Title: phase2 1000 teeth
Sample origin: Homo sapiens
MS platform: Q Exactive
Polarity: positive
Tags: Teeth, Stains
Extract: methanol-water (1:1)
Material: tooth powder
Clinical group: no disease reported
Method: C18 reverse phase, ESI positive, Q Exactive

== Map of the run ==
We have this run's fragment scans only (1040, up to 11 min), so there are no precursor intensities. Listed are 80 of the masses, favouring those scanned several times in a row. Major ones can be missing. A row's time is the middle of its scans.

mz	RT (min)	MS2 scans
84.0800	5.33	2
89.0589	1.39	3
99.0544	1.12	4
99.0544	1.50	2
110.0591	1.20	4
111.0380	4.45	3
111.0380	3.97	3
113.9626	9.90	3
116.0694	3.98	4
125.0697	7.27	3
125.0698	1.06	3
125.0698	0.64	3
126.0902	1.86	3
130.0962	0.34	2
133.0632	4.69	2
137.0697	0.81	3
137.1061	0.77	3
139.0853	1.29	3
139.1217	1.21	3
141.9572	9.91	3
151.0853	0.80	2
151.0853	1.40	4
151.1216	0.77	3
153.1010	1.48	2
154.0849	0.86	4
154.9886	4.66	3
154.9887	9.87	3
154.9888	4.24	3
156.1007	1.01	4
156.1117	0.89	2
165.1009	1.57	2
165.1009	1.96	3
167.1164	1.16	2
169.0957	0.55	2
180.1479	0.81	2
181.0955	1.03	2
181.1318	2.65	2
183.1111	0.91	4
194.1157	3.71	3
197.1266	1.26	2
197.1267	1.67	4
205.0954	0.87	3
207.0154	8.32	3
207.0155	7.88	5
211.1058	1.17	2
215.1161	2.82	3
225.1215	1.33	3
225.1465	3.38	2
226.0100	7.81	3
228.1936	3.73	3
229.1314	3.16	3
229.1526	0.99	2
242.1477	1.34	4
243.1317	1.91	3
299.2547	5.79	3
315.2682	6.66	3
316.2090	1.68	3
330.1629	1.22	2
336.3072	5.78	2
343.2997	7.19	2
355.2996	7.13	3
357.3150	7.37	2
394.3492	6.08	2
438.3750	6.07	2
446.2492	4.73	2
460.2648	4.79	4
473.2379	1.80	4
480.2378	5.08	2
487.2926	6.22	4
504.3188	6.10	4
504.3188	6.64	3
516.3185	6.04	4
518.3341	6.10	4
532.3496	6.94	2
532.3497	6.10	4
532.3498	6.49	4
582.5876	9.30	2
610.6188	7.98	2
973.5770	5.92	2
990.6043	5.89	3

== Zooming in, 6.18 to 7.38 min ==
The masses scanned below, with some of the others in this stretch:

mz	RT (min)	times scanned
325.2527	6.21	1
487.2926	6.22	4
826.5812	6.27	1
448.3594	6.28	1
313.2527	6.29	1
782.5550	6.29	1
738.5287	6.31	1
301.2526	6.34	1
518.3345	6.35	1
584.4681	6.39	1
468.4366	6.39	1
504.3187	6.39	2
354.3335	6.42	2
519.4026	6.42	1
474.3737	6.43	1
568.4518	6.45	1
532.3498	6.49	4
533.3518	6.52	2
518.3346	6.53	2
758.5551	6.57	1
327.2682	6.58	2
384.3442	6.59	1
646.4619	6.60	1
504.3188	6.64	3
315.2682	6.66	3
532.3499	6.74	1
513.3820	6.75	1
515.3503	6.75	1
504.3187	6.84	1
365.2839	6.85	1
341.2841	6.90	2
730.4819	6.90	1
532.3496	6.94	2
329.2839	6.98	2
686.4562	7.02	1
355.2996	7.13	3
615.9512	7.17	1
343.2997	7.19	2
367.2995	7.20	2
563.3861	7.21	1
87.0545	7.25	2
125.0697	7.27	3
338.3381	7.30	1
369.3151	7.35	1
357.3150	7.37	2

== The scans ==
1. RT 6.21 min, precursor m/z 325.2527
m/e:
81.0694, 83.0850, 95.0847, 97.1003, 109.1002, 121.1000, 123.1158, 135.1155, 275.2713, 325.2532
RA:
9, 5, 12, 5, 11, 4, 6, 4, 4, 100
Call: Fragments: 123.1158 C9H15+, 109.1002 C8H13+, 97.1003 C7H13+, 95.0847 C7H11+, 83.0850 C6H11+, 81.0694 C6H9+. Ion formula probably C20H37OS+. (p = 0.53)

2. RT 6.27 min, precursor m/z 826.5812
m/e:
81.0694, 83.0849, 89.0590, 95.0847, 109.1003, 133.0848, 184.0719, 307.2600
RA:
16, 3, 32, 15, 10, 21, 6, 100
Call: Fragment formulas: 307.2600 C20H35O2+, 89.0590 C4H9O2+. Likely formula C42H80O14 ([M+NH4]+, ion C42H84NO14+). (p = 0.79).
Chance of each structure for C42H80O14 [M+NH4]+: 0.18 CCCCCC=CCC=CCCCCCCCC(=O)OCCOCCOCCOCCOCCOCCOCCOCCOCCOCCOCCOCCO (in silico) | 0.82 other

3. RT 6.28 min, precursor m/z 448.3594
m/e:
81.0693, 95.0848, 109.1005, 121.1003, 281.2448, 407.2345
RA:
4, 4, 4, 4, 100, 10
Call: Ion formula probably C24H50NO6+. Another ion of the same compound would help confirm this. Some main peaks are unassigned, so the spectrum may be mixed.

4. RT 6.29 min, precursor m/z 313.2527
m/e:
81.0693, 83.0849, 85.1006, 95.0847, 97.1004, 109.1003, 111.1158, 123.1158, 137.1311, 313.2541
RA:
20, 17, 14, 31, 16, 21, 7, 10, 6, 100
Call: Peaks explained: 109.1003 C8H13+, 97.1004 C7H13+, 95.0847 C7H11+, 85.1006 C6H13+, 83.0849 C6H11+, 81.0693 C6H9+. Ion formula probably C19H37OS+. (p = 0.85)

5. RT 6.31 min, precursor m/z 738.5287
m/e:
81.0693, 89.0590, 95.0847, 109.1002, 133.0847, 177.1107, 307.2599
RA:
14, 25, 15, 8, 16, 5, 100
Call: Assigned ions: 307.2599 C20H35O2+, 133.0847 C6H13O3+, 109.1002 C8H13+, 95.0847 C7H11+, 89.0590 C4H9O2+, 81.0693 C6H9+. [M+NH4]+ of C38H72O12; a weak lead is CCCCCC=CCC=CCCCCCCCC(=O)OCCOCCOCCOCCOCCOCCOCCOCCOCCOCCO or something close to it. (p = 0.66)

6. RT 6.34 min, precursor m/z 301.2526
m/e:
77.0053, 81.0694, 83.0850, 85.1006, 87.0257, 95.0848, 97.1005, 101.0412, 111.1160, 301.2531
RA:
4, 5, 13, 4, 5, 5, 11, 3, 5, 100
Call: Assigned ions: 97.1005 C7H13+, 95.0848 C7H11+, 83.0850 C6H11+. Likely formula C18H36OS ([M+H]+, ion C18H37OS+). (p = 0.76)

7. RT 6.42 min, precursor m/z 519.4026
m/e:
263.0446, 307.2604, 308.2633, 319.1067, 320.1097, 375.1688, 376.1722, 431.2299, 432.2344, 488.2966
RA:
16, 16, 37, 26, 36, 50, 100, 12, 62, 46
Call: Unknown.

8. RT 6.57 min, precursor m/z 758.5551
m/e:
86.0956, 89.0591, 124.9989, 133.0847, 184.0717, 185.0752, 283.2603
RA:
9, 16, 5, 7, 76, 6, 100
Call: Small ions: 133.0847 C6H13O3+, 89.0591 C4H9O2+, 86.0956 C5H12N+. Often a marker: 89.0591 (polyethylene glycol unit); isomers are possible.

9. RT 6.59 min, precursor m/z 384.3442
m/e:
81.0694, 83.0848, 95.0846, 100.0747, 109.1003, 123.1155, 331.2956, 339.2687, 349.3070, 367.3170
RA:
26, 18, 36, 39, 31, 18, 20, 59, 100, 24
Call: Assigned ions: 349.3070 C23H41O2+, 109.1003 C8H13+, 95.0846 C7H11+, 81.0694 C6H9+. Ion formula C23H46NO3+; adduct and structure open. (p = 1.00)

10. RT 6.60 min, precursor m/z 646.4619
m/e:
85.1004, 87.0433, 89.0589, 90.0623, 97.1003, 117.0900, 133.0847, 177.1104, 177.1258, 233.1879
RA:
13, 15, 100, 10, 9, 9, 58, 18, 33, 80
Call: Small ions: 133.0847 C6H13O3+, 117.0900 C6H13O2+, 89.0589 C4H9O2+, 87.0433 C4H7O2+, 85.1004 C6H13+. Often a marker: 133.0847 (polyethylene glycol unit), 89.0589 (polyethylene glycol unit); isomers are possible.

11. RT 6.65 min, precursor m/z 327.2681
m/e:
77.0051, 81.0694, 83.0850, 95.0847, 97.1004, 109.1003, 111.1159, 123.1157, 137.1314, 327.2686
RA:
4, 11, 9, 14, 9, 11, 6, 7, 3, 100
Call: Fragment formulas: 109.1003 C8H13+, 95.0847 C7H11+, 81.0694 C6H9+. Ion formula probably C20H39OS+. (p = 0.59)

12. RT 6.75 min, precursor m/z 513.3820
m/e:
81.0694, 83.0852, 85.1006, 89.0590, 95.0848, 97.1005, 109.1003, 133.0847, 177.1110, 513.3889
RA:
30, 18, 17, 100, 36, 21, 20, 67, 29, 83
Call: Small ions: 133.0847 C6H13O3+, 97.1005 C7H13+, 95.0848 C7H11+, 89.0590 C4H9O2+, 81.0694 C6H9+. Often a marker: 133.0847 (polyethylene glycol unit), 89.0590 (polyethylene glycol unit); isomers are possible.

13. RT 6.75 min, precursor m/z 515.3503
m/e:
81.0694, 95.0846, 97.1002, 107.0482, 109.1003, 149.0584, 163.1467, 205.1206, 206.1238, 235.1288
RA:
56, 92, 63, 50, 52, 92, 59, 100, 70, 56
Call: Likely formula C31H44O5 ([M+NH4]+, ion C31H48NO5+). What was isolated is the M+1 isotope of that ion. (p = 0.72)

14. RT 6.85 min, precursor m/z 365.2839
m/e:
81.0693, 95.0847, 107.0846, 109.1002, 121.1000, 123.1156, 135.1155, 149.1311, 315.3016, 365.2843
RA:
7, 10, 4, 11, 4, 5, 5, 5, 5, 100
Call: Small ions: 149.1311 C11H17+, 123.1156 C9H15+, 109.1002 C8H13+, 95.0847 C7H11+, 81.0693 C6H9+. Ranked ion formulas (unconfirmed): C23H41OS+ 0.48.

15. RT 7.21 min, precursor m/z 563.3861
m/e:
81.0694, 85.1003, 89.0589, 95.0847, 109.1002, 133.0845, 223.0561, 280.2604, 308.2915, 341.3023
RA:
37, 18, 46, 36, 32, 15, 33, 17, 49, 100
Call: Likely formula C31H56O7 ([M+Na]+, ion C31H56NaO7+). Another ion of the same compound would help confirm this. (p = 0.83)

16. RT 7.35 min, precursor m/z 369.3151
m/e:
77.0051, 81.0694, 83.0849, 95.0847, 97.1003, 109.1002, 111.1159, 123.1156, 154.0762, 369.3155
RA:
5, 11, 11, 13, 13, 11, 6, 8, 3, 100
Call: Small ions: 109.1002 C8H13+, 97.1003 C7H13+, 95.0847 C7H11+, 83.0849 C6H11+, 81.0694 C6H9+. Ranked ion formulas (unconfirmed): C23H45OS+ 0.33.

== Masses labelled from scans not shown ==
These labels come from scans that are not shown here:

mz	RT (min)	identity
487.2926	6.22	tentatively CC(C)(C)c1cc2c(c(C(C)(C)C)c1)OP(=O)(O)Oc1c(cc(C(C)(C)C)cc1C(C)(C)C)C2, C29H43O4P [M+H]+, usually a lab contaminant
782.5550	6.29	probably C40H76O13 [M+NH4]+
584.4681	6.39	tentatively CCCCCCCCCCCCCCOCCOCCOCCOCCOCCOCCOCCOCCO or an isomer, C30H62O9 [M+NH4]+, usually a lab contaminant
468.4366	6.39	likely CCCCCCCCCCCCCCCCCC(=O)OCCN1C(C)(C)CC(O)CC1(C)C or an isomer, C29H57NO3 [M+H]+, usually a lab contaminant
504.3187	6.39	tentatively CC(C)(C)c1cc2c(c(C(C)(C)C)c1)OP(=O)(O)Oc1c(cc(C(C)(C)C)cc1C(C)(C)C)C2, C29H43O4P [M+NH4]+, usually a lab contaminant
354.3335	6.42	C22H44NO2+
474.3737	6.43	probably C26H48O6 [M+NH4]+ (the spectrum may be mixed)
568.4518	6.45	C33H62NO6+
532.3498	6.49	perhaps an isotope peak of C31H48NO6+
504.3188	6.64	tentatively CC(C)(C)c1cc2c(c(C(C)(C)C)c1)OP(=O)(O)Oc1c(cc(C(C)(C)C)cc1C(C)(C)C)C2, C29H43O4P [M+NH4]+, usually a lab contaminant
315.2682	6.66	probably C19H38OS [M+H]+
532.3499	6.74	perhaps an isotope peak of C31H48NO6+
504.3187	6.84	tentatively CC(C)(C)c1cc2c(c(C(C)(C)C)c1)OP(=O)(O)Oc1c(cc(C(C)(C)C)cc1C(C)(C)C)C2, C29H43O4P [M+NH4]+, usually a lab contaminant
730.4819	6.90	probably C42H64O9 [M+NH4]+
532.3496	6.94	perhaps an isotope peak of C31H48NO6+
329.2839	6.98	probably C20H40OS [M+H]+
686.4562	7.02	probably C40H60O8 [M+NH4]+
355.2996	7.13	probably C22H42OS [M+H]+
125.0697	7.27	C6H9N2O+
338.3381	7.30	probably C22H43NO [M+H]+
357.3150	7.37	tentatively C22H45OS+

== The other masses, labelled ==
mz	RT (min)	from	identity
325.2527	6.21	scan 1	tentatively C20H37OS+
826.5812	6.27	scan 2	probably C42H80O14 [M+NH4]+
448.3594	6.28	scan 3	tentatively C24H50NO6+ (the spectrum may be mixed)
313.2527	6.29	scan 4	tentatively C19H37OS+
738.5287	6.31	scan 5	tentatively CCCCCC=CCC=CCCCCCCCC(=O)OCCOCCOCCOCCOCCOCCOCCOCCOCCOCCO or an isomer, C38H72O12 [M+NH4]+, usually a lab contaminant
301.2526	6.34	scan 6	probably C18H36OS [M+H]+
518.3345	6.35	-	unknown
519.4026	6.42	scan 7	unknown
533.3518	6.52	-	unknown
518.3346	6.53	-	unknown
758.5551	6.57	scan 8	unknown
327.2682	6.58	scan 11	tentatively C20H39OS+
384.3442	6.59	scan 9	C23H46NO3+
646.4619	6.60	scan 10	unknown
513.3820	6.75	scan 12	unknown
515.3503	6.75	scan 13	perhaps an isotope peak of C31H48NO5+
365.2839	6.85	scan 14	unknown
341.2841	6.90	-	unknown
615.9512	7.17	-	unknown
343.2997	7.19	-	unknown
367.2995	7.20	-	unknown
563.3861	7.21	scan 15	probably C31H56O7 [M+Na]+
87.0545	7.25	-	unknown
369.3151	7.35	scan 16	unknown